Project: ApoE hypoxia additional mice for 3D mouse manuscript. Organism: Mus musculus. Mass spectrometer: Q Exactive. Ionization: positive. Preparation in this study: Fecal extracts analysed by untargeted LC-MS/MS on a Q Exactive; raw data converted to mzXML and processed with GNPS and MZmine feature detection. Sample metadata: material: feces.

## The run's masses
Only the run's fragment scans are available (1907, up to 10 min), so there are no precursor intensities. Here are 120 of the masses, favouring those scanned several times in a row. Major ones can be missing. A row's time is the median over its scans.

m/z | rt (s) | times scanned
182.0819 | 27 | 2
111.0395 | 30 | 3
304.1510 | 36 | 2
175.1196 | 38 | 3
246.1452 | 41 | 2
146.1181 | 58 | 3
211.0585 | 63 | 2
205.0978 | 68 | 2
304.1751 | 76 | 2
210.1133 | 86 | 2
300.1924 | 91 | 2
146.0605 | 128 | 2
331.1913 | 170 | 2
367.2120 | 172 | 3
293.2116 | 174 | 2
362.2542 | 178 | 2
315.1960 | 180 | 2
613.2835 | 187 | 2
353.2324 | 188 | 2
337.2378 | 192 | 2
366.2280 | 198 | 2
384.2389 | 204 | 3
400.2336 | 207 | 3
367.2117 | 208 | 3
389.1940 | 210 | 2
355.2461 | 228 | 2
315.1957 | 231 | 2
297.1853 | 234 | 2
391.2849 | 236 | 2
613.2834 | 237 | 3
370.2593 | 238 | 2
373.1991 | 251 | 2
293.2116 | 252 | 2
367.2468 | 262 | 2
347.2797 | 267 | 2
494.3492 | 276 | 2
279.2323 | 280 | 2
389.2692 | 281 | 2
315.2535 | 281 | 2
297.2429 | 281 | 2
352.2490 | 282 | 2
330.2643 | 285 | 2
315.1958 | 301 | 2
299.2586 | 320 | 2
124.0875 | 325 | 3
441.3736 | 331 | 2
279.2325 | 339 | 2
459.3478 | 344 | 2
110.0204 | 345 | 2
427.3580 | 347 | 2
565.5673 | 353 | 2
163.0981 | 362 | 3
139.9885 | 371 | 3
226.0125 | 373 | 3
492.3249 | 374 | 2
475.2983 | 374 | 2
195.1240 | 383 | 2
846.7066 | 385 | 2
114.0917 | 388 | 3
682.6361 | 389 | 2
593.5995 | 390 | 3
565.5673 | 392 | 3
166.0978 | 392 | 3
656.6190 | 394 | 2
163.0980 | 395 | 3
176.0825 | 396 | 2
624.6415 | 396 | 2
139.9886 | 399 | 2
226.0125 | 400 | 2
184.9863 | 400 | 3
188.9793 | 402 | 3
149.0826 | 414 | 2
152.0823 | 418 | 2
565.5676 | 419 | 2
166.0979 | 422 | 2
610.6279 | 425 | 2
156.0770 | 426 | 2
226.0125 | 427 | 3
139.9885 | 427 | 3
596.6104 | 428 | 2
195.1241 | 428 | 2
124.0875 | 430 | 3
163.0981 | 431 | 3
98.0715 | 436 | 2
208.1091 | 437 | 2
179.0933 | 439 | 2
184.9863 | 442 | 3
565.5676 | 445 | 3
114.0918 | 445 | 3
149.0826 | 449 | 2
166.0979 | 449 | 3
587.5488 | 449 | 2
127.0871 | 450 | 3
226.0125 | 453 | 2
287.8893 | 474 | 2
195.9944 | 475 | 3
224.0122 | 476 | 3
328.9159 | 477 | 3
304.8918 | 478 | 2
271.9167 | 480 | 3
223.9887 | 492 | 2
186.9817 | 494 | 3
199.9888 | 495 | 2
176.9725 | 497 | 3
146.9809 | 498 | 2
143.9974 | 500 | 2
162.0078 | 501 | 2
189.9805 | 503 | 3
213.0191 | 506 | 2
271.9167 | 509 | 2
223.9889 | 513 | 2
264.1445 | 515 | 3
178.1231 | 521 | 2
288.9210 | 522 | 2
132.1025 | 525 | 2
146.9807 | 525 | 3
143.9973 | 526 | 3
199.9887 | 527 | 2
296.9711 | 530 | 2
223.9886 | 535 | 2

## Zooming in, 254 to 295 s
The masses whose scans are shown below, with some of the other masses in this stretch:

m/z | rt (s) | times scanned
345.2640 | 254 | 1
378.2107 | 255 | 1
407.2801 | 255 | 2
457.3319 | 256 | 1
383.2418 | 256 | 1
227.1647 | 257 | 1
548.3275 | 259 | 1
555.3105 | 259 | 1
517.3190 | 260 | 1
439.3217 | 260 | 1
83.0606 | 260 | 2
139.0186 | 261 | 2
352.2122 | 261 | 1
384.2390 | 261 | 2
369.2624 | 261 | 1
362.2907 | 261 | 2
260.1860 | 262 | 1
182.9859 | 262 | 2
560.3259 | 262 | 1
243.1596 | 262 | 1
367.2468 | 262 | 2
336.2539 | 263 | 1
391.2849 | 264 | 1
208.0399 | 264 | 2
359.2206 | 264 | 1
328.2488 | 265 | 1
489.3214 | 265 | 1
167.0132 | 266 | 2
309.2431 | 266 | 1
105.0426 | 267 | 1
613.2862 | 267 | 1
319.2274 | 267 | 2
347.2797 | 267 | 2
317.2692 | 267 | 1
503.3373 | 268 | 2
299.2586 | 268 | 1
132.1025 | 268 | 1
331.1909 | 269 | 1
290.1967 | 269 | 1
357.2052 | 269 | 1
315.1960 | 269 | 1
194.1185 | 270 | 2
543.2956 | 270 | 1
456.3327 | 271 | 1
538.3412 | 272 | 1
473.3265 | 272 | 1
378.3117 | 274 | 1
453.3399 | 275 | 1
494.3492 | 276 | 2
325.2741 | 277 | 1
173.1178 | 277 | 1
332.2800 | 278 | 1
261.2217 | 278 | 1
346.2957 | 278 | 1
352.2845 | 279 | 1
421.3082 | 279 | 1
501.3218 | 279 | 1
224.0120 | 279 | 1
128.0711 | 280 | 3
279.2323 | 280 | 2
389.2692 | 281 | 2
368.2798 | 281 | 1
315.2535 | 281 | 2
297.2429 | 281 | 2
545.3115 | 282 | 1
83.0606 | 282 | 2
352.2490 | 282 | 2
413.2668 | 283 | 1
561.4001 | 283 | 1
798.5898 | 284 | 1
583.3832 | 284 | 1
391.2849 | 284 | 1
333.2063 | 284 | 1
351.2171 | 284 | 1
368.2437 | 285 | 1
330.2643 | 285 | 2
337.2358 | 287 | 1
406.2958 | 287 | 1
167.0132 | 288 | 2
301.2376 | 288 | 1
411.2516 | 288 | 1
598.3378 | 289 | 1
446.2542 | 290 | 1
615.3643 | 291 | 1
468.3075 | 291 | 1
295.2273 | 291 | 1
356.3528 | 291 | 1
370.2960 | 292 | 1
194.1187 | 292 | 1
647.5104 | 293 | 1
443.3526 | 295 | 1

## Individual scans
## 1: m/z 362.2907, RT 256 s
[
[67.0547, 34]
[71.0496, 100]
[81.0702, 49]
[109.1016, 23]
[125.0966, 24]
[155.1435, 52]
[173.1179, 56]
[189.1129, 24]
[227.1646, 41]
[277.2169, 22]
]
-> A weak lead: FA 19:1;O3, C19H36O5, [M+NH4]+. (p = 0.65).
Assigned peaks:
- 277.2169 C18H29O2+
- 189.1129 C9H17O4+
- 173.1179 C9H17O3+
- 155.1435 C10H19O+
- 125.0966 C8H13O+
- 109.1016 C8H13+
- 81.0702 C6H9+
- 71.0496 C4H7O+
- 67.0547 C5H7+

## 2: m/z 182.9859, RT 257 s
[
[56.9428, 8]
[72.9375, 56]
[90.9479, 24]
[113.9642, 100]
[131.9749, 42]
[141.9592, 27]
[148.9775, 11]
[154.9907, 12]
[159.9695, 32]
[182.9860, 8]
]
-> Reads as inorganic or metal-containing ion. (p = 0.80)

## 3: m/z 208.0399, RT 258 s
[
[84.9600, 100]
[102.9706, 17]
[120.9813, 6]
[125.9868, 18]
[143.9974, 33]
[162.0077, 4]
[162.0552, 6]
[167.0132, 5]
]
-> Reads as calcium adduct ion (CaC7H10N3O2+). (p = 0.80)

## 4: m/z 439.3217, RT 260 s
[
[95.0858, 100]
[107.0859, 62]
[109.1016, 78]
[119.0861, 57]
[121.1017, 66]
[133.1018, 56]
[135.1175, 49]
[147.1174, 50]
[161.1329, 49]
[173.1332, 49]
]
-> Ion formula C29H43O3+; adduct and structure open. (p = 0.99).
Assigned peaks:
- 173.1332 C13H17+
- 161.1329 C12H17+
- 147.1174 C11H15+
- 135.1175 C10H15+
- 133.1018 C10H13+
- 119.0861 C9H11+
- 109.1016 C8H13+
- 107.0859 C8H11+
- 95.0858 C7H11+

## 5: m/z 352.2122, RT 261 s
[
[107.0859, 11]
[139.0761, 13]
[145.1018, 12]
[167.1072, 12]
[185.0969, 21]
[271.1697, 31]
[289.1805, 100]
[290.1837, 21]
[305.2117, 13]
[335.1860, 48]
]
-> C19H30NO5+; most likely C19H26O5 as [M+NH4]+. No structure assigned. (p = 0.99).
Assigned peaks:
- 335.1860 C19H27O5+
- 289.1805 C18H25O3+
- 271.1697 C18H23O2+
- 185.0969 C13H13O+
- 167.1072 C10H15O2+
- 145.1018 C11H13+
- 139.0761 C8H11O2+
- 107.0859 C8H11+

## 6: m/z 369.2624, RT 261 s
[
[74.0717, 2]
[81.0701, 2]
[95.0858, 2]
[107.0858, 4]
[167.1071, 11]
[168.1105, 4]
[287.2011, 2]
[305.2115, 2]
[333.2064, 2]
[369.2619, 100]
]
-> C19H38NaO5+; most likely C19H38O5 as [M+Na]+. No structure assigned. (p = 0.93). Class: Fatty Acyls. Another ion of the same compound would help confirm this.
Assigned peaks:
- 369.2619 precursor
- 167.1071 C10H15O2+
- 107.0858 C8H11+
- 95.0858 C7H11+
- 81.0701 C6H9+

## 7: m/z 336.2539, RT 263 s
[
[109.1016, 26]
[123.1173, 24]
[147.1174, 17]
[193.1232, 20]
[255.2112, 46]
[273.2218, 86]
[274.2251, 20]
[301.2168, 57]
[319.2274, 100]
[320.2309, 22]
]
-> Ion formula C20H34NO3+; adduct and structure open. (p = 1.00). Class: Prenol lipids.
Assigned peaks:
- 319.2274 C20H31O3+
- 301.2168 C20H29O2+
- 273.2218 C19H29O+
- 255.2112 C19H27+
- 193.1232 C12H17O2+
- 147.1174 C11H15+
- 123.1173 C9H15+
- 109.1016 C8H13+

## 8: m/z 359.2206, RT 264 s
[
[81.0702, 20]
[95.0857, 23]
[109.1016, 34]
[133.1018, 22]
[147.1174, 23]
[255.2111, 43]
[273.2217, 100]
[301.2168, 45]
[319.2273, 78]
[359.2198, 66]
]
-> Ion formula probably C20H32NaO4+. (p = 0.78).
Structure candidates for C20H32O4 [M+Na]+, most likely first:
- Prostaglandin A1, CCCCCC(O)C=CC1C=CC(=O)C1CCCCCCC(=O)O 0.30
- other 0.70
Assigned peaks:
- 359.2198 precursor
- 319.2273 C20H31O3+
- 301.2168 C20H29O2+
- 273.2217 C19H29O+
- 255.2111 C19H27+
- 147.1174 C11H15+
- 133.1018 C10H13+
- 109.1016 C8H13+
- 95.0857 C7H11+
- 81.0702 C6H9+

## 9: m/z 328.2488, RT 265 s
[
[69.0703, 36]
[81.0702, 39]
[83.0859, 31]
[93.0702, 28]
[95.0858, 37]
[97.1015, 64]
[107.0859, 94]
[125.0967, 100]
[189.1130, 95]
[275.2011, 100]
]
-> Ion formula C18H34NO4+; adduct and structure open. (p = 1.00).
Assigned peaks:
- 275.2011 C18H27O2+
- 189.1130 C9H17O4+
- 125.0967 C8H13O+
- 107.0859 C8H11+
- 97.1015 C7H13+
- 95.0858 C7H11+
- 93.0702 C7H9+
- 83.0859 C6H11+
- 81.0702 C6H9+
- 69.0703 C5H9+

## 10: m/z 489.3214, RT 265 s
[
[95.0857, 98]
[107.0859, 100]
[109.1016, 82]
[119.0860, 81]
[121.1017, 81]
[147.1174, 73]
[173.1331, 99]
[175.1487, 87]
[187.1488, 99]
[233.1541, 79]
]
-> C29H45O6+; most likely C29H44O6 as [M+H]+. No structure assigned. (p = 0.79).
Structure candidates for C29H44O6 [M+H]+, most likely first:
- CC1(C)CCC2(C(=O)O)CCC3=C(CCC4C3(C)CCC3C4(C)CC(O)C(O)C3(C)C(=O)O)C2C1 0.16
- other 0.84
Assigned peaks:
- 233.1541 C15H21O2+
- 187.1488 C14H19+
- 175.1487 C13H19+
- 173.1331 C13H17+
- 147.1174 C11H15+
- 119.0860 C9H11+
- 109.1016 C8H13+
- 107.0859 C8H11+
- 95.0857 C7H11+

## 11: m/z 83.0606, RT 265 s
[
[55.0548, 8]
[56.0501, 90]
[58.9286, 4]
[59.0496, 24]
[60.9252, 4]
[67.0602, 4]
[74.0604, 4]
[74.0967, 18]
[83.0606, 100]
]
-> Tentatively Fomepizole, Cc1cn[nH]c1 (C4H6N2, [M+H]+). (p = 0.62). Class: Azoles.
Structure candidates for C4H6N2 [M+H]+, most likely first:
- Fomepizole, Cc1cn[nH]c1 0.62
- 4-methylimidazole, Cc1cnc[nH]1 0.06
- other 0.32
Assigned peaks:
- 83.0606 precursor
- 56.0501 C3H6N+

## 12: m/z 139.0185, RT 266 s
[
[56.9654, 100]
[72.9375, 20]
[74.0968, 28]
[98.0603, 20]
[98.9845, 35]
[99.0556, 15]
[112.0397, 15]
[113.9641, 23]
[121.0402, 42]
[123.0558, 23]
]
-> No annotation.

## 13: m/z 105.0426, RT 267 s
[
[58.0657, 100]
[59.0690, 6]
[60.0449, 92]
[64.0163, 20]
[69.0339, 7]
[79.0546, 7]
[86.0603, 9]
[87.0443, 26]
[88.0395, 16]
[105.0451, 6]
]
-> Ion formula C4H6N2Na+; adduct and structure open. Another ion of the same compound would help confirm this. Much of the strong signal is not assigned to this ion.

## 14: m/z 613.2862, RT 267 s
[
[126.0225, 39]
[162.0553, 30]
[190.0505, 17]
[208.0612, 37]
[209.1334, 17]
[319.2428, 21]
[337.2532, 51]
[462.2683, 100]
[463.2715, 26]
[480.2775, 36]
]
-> Ion formula C26H49N2O10S2+; adduct and structure open. (p = 0.98). Class: Steroids and steroid derivatives.
Assigned peaks:
- 208.0612 C10H10NO4+
- 190.0505 C10H8NO3+
- 162.0553 C9H8NO2+
- 126.0225 C2H8NO3S+

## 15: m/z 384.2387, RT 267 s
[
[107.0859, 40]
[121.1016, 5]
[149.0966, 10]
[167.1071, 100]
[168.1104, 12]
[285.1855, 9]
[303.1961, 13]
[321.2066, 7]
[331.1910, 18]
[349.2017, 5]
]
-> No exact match. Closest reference: 9-hydroxy-7-(2-hydroxypropan-2-yl)-1,4a-dimethyl-2,3,4,9,10,10a-hexahydrophenanthrene-1-carboxylic acid, CC(C)(O)c1ccc2c(c1)C(O)CC1C(C)(C(=O)O)CCCC21C ([M+NH4]+ 350.2326), shifted by +34.0055 (+H2O2). That gives C20H30O6 ([M+NH4]+). Likely change: two hydroxyls across a double bond. The scaffold is a hypothesis.
Assigned peaks:
- 349.2017 C20H29O5+
- 331.1910 C20H27O4+
- 321.2066 C19H29O4+
- 303.1961 C19H27O3+
- 285.1855 C19H25O2+
- 167.1071 C10H15O2+
- 149.0966 C10H13O+
- 107.0859 C8H11+

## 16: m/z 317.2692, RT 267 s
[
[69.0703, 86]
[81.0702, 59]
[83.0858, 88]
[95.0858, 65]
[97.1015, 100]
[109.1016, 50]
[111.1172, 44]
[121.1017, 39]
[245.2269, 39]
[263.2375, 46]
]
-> C18H37O4+; most likely C18H36O4 as [M+H]+. No structure assigned. (p = 0.97). Class: Fatty Acyls.
Assigned peaks:
- 263.2375 C18H31O+
- 245.2269 C18H29+
- 111.1172 C8H15+
- 109.1016 C8H13+
- 97.1015 C7H13+
- 95.0858 C7H11+
- 83.0858 C6H11+
- 81.0702 C6H9+
- 69.0703 C5H9+

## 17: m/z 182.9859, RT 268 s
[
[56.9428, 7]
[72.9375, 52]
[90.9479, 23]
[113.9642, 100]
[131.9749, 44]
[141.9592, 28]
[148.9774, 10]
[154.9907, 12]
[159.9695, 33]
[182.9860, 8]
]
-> Reads as inorganic or metal-containing ion. (p = 0.80)

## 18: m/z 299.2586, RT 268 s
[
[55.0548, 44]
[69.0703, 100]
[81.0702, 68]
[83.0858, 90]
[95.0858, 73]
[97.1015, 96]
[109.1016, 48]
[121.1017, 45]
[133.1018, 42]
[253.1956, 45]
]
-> Appears at about the same time as scan 16, and the two masses fit one molecule, C18H36O4, as [M+H]+ there and [M+H-H2O]+ here. The ion is then C18H35O3+.
Assigned peaks:
- 133.1018 C10H13+
- 109.1016 C8H13+
- 97.1015 C7H13+
- 95.0858 C7H11+
- 83.0858 C6H11+
- 81.0702 C6H9+
- 69.0703 C5H9+

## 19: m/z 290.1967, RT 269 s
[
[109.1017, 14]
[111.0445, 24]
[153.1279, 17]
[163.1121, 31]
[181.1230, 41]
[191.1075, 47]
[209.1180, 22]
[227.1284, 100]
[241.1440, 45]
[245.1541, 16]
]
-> C14H28NO5+; most likely C14H24O5 as [M+NH4]+. No structure assigned. (p = 0.97).
Assigned peaks:
- 241.1440 C13H21O4+
- 227.1284 C12H19O4+
- 209.1180 C12H17O3+
- 191.1075 C12H15O2+
- 181.1230 C11H17O2+
- 163.1121 C11H15O+
- 153.1279 C10H17O+
- 111.0445 C6H7O2+
- 109.1017 C8H13+

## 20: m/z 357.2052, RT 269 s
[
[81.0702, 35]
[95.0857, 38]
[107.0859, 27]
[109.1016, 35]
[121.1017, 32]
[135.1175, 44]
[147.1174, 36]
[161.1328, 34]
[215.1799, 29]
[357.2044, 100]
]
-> C20H30NaO4+; most likely C20H30O4 as [M+Na]+. No structure assigned. (p = 0.78).
Assigned peaks:
- 357.2044 precursor
- 215.1799 C16H23+
- 161.1328 C12H17+
- 147.1174 C11H15+
- 135.1175 C10H15+
- 109.1016 C8H13+
- 107.0859 C8H11+
- 95.0857 C7H11+
- 81.0702 C6H9+

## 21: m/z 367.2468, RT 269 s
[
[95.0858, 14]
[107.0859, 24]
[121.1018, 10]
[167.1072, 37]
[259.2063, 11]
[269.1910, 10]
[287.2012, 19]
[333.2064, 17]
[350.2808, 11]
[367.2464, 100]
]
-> This mass peaks at the same time as that of scan 1, and the two masses fit one molecule, C19H36O5, as [M+NH4]+ there and [M+Na]+ here. That would make the ion C19H36NaO5+.
Structure candidates for C19H36O5 [M+Na]+, most likely first:
- bempedoic acid, CC(C)(CCCCCC(O)CCCCCC(C)(C)C(=O)O)C(=O)O 0.25
- other 0.75
Assigned peaks:
- 367.2464 precursor
- 259.2063 C18H27O+
- 167.1072 C10H15O2+
- 107.0859 C8H11+
- 95.0858 C7H11+

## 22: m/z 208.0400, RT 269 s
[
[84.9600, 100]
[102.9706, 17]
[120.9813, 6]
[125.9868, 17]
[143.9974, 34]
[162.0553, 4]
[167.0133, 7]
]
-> Reads as calcium adduct ion (CaC7H10N3O2+). (p = 0.80)

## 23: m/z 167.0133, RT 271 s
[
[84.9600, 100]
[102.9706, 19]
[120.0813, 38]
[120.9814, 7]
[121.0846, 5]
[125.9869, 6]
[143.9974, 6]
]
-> Reads as calcium adduct ion (CaC5H7N2O2+). This scan alone may not settle the call. (p = 0.84)

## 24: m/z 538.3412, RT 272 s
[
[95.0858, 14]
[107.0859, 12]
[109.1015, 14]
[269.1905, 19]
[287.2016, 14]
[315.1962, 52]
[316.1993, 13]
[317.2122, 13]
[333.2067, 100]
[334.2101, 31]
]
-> Low-mass fragments fit 109.1015 C8H13+, 107.0859 C8H11+, 95.0858 C7H11+.

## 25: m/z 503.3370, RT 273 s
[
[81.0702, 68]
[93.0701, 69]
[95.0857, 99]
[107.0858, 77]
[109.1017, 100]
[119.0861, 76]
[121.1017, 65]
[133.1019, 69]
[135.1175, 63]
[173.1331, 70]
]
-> Ion formula C30H47O6+; adduct and structure open. (p = 0.98).
Assigned peaks:
- 173.1331 C13H17+
- 135.1175 C10H15+
- 133.1019 C10H13+
- 119.0861 C9H11+
- 109.1017 C8H13+
- 107.0858 C8H11+
- 95.0857 C7H11+
- 93.0701 C7H9+
- 81.0702 C6H9+

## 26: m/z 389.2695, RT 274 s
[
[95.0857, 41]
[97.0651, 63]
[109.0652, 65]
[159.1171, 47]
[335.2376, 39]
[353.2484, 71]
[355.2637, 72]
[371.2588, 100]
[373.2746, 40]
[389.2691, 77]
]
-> Tentatively 7alpha-hydroxy-3-oxochol-4-en-24-oate, CC(CCC(=O)O)C1CCC2C3C(O)CC4=CC(=O)CCC4(C)C3CCC12C or a related isomer (C24H36O4, [M+H]+). (p = 0.56). Class: Steroids and steroid derivatives.
Structure candidates for C24H36O4 [M+H]+, most likely first:
- 7alpha-hydroxy-3-oxochol-4-en-24-oate, CC(CCC(=O)O)C1CCC2C3C(O)CC4=CC(=O)CCC4(C)C3CCC12C 0.09
- 12beta-Hydroxy-3-oxochol-4-en-24-oic Acid, CC(CCC(=O)O)C1CCC2C3CCC4=CC(=O)CCC4(C)C3CC(O)C12C 0.08
- 6beta-Hydroxy-3-oxochol-4-en-24-oic Acid, CC(CCC(=O)O)C1CCC2C3CC(O)C4=CC(=O)CCC4(C)C3CCC12C 0.06
- other 0.77
Assigned peaks:
- 389.2691 precursor
- 371.2588 C24H35O3+
- 353.2484 C24H33O2+
- 335.2376 C24H31O+
- 159.1171 C12H15+
- 109.0652 C7H9O+
- 97.0651 C6H9O+
- 95.0857 C7H11+

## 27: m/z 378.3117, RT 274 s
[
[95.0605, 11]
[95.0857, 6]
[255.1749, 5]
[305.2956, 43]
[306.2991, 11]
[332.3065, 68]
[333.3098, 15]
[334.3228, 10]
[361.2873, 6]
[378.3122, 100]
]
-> C22H40N3O2+; most likely C22H39N3O2 as [M+H]+. No structure assigned. (p = 0.82).
Assigned peaks:
- 378.3122 precursor
- 361.2873 C22H37N2O2+
- 334.3228 C21H40N3+
- 332.3065 C21H38N3+
- 305.2956 C20H37N2+
- 95.0857 C7H11+
- 95.0605 C5H7N2+

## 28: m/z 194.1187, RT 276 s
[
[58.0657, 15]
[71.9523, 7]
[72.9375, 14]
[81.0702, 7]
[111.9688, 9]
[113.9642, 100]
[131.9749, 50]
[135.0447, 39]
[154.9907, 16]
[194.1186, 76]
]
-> Ion formula probably C11H16NO2+. Much of the strong signal is not assigned to this ion.

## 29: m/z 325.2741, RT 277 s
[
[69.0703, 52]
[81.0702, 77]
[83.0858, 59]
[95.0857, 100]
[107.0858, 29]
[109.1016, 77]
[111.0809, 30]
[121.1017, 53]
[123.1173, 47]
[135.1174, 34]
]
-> Ion formula C20H37O3+; adduct and structure open. (p = 1.00).
Assigned peaks:
- 135.1174 C10H15+
- 123.1173 C9H15+
- 111.0809 C7H11O+
- 109.1016 C8H13+
- 107.0858 C8H11+
- 95.0857 C7H11+
- 83.0858 C6H11+
- 81.0702 C6H9+
- 69.0703 C5H9+

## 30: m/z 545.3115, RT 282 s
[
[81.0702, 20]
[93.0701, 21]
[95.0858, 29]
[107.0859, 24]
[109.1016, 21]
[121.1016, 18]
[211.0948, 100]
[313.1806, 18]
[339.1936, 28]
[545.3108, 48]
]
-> Low-mass fragments fit 109.1016 C8H13+, 107.0859 C8H11+, 95.0858 C7H11+, 93.0701 C7H9+, 81.0702 C6H9+.

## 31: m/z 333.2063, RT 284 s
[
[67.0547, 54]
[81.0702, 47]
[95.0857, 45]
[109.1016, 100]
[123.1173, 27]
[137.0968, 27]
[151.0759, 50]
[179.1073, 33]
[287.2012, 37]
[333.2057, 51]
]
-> Ion formula C20H29O4+; adduct and structure open. (p = 0.99).
Assigned peaks:
- 333.2057 precursor
- 287.2012 C19H27O2+
- 179.1073 C11H15O2+
- 151.0759 C9H11O2+
- 137.0968 C9H13O+
- 123.1173 C9H15+
- 109.1016 C8H13+
- 95.0857 C7H11+
- 81.0702 C6H9+
- 67.0547 C5H7+

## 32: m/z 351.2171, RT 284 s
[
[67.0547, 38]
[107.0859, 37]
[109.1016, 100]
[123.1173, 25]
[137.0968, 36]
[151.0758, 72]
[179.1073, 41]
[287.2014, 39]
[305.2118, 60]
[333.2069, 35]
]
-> Ion formula C20H31O5+; adduct and structure open. (p = 1.00).
Assigned peaks:
- 333.2069 C20H29O4+
- 305.2118 C19H29O3+
- 287.2014 C19H27O2+
- 179.1073 C11H15O2+
- 151.0758 C9H11O2+
- 137.0968 C9H13O+
- 123.1173 C9H15+
- 109.1016 C8H13+
- 107.0859 C8H11+
- 67.0547 C5H7+

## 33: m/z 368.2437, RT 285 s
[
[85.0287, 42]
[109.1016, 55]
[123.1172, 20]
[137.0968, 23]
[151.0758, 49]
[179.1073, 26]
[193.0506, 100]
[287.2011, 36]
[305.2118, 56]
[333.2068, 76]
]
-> [M+H]+ of CAR 13:3;O, C20H33NO5 (rule-based lipid annotation). Only the carbons, unsaturation and extra oxygens of the chain are known.
Assigned peaks:
- 333.2068 C20H29O4+
- 305.2118 C19H29O3+
- 287.2011 C19H27O2+
- 193.0506 C10H9O4+
- 179.1073 C11H15O2+
- 151.0758 C9H11O2+
- 137.0968 C9H13O+
- 123.1172 C9H15+
- 109.1016 C8H13+
- 85.0287 C4H5O2+

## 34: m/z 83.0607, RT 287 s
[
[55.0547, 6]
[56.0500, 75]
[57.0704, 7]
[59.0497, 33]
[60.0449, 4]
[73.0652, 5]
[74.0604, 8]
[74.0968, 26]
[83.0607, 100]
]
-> Tentatively Fomepizole, Cc1cn[nH]c1 (C4H6N2, [M+H]+). (p = 0.63). Class: Azoles.
Structure candidates for C4H6N2 [M+H]+, most likely first:
- Fomepizole, Cc1cn[nH]c1 0.63
- 4-methylimidazole, Cc1cnc[nH]1 0.06
- other 0.31
Assigned peaks:
- 83.0607 precursor
- 56.0500 C3H6N+

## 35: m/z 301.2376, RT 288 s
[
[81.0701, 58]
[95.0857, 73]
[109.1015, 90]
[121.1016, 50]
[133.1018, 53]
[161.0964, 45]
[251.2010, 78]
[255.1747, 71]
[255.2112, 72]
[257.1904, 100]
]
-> C17H33O4+; most likely C17H32O4 as [M+H]+. No structure assigned. (p = 0.92). Class: Fatty Acyls.
Structure candidates for C17H32O4 [M+H]+, most likely first:
- methyl 16-hydroxy-9-oxohexadecanoate, COC(=O)CCCCCCCC(=O)CCCCCCCO 0.49
- methyl 16-hydroxy-8-oxohexadecanoate, COC(=O)CCCCCCC(=O)CCCCCCCCO 0.05
- other 0.46
Assigned peaks:
- 251.2010 C16H27O2+
- 161.0964 C11H13O+
- 133.1018 C10H13+
- 109.1015 C8H13+
- 95.0857 C7H11+
- 81.0701 C6H9+

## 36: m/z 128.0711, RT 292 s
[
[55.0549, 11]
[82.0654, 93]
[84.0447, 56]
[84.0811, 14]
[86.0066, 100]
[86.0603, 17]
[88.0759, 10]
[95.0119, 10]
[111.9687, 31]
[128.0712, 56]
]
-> Ion formula probably C6H10NO2+. (p = 0.90).
Assigned peaks:
- 128.0712 precursor
- 86.0603 C4H8NO+
- 84.0811 C5H10N+
- 84.0447 C4H6NO+
- 82.0654 C5H8N+
- 55.0549 C4H7+

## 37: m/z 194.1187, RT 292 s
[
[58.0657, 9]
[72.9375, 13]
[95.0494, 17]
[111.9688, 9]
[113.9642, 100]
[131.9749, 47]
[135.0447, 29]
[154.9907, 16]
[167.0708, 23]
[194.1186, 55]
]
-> Ion formula probably C11H16NO2+. Much of the strong signal is not assigned to this ion.

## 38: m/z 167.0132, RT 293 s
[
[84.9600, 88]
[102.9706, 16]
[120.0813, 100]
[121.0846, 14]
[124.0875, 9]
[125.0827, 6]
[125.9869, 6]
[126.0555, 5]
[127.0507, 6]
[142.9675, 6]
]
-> Reads as calcium adduct ion (CaC5H7N2O2+). This scan alone may not settle the call. (p = 0.84)

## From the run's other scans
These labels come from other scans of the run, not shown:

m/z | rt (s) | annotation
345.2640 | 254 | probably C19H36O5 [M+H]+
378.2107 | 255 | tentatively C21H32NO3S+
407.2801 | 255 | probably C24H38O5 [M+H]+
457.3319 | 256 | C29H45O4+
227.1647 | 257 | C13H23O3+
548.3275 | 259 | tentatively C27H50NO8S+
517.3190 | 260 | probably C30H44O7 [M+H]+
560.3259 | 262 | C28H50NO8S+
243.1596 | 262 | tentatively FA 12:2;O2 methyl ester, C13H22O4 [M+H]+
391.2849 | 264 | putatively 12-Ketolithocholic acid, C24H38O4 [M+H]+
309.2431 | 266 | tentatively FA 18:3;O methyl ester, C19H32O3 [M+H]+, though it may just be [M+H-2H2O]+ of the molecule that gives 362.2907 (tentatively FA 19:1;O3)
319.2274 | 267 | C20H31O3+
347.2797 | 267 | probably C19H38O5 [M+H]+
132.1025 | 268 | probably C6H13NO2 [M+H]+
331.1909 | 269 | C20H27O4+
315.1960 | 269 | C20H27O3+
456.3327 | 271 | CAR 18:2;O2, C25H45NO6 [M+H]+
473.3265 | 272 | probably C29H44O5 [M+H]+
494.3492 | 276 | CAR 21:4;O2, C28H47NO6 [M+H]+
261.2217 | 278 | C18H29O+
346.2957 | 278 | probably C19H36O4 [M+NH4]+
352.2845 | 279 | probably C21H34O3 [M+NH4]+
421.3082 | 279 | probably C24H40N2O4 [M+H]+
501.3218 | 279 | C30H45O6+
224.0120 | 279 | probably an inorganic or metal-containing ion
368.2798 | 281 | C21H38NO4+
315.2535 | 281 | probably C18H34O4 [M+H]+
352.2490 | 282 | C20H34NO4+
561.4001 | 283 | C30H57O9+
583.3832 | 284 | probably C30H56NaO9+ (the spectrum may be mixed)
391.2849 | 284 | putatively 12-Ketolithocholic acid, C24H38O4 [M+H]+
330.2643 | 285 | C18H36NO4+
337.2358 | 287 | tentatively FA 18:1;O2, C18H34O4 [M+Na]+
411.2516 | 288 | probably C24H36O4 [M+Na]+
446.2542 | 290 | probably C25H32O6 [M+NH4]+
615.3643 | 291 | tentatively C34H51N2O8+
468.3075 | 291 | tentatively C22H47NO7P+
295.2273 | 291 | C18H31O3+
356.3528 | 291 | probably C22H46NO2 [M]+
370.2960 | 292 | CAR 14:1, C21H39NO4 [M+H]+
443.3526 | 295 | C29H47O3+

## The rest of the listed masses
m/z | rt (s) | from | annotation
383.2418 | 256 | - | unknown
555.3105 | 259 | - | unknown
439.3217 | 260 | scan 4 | C29H43O3+
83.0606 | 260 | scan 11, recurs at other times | tentatively Fomepizole, C4H6N2 [M+H]+ (perhaps background, or a peak's tail)
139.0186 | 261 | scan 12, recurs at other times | unknown (perhaps background, or a peak's tail)
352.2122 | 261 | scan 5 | probably C19H26O5 [M+NH4]+
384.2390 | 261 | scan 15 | probably C20H30O6 [M+NH4]+
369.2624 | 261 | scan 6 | probably C19H38O5 [M+Na]+
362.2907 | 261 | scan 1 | tentatively FA 19:1;O3, C19H36O5 [M+NH4]+
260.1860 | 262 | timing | probably [M+NH4]+ of the molecule that gives 243.1596 (tentatively FA 12:2;O2 methyl ester)
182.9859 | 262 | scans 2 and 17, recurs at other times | probably an inorganic or metal-containing ion (perhaps background, or a peak's tail)
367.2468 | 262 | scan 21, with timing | probably [M+Na]+ of the molecule that gives 362.2907 (tentatively FA 19:1;O3)
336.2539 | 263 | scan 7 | C20H34NO3+
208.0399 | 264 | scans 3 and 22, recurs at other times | probably a calcium adduct ion (perhaps background, or a peak's tail)
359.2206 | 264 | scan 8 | tentatively C20H32NaO4+
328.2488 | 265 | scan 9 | C18H34NO4+
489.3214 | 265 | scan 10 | probably C29H44O6 [M+H]+
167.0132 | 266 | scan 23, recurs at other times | probably a calcium adduct ion (perhaps background, or a peak's tail)
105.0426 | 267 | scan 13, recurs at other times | probably C4H6N2Na+ (the spectrum may be mixed) (perhaps background, or a peak's tail)
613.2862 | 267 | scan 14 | C26H49N2O10S2+
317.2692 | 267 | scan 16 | probably C18H36O4 [M+H]+
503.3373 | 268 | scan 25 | C30H47O6+
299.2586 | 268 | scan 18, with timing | probably [M+H-H2O]+ of the molecule that gives 317.2692 (C18H36O4)
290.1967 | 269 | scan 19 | probably C14H24O5 [M+NH4]+
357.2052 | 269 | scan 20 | probably C20H30O4 [M+Na]+
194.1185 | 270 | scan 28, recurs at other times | tentatively C11H16NO2+ (the spectrum may be mixed) (perhaps background, or a peak's tail)
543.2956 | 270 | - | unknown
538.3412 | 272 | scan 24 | unknown
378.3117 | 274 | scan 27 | probably C22H39N3O2 [M+H]+
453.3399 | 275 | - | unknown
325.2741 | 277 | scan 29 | C20H37O3+
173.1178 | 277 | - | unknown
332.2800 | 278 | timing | probably [M+NH4]+ of the molecule that gives 315.2535 (C18H34O4)
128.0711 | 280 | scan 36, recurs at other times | tentatively C6H10NO2+ (perhaps background, or a peak's tail)
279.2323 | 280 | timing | probably [M+H-2H2O]+ of the molecule that gives 315.2535 (C18H34O4)
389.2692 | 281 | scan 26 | tentatively 7alpha-hydroxy-3-oxochol-4-en-24-oate or an isomer, C24H36O4 [M+H]+
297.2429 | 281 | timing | probably [M+H-H2O]+ of the molecule that gives 315.2535 (C18H34O4)
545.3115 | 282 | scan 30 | unknown
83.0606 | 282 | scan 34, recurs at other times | tentatively Fomepizole, C4H6N2 [M+H]+ (perhaps background, or a peak's tail)
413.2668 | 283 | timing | probably [M+Na]+ of the molecule that gives 391.2849 (putatively 12-Ketolithocholic acid)
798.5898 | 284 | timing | probably [2M+NH4]+ of the molecule that gives 391.2849 (putatively 12-Ketolithocholic acid)
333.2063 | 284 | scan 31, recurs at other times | C20H29O4+ (perhaps background, or a peak's tail)
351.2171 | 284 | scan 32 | C20H31O5+
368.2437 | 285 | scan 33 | CAR 13:3;O, C20H33NO5 [M+H]+
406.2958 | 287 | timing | probably [M+NH4]+ of the molecule that gives 411.2516 (C24H36O4)
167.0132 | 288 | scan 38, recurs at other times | probably a calcium adduct ion (perhaps background, or a peak's tail)
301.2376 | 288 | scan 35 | probably C17H32O4 [M+H]+
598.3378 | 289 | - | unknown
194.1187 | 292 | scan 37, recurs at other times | tentatively C11H16NO2+ (the spectrum may be mixed) (perhaps background, or a peak's tail)
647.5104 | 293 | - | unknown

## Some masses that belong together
- At 261 s, 2 masses probably come from one molecule, tentatively FA 19:1;O3 (C19H36O5): 362.2907 [M+NH4]+ and 367.2468 [M+Na]+.
- At 262 s, 2 masses probably come from one molecule, tentatively FA 12:2;O2 methyl ester (C13H22O4): 243.1596 [M+H]+ and 260.1860 [M+NH4]+.
- At 267 s, 2 masses probably come from one molecule, C18H36O4: 317.2692 [M+H]+ and 299.2586 [M+H-H2O]+.
- At 281 s, 4 masses probably come from one molecule, C18H34O4: 315.2535 [M+H]+, 332.2800 [M+NH4]+, 297.2429 [M+H-H2O]+ and 279.2323 [M+H-2H2O]+.
- At 284 s, 3 masses probably come from one molecule, putatively 12-Ketolithocholic acid (C24H38O4): 391.2849 [M+H]+, 413.2668 [M+Na]+ and 798.5898 [2M+NH4]+.
- At 288 s, 2 masses probably come from one molecule, C24H36O4: 411.2516 [M+Na]+ and 406.2958 [M+NH4]+.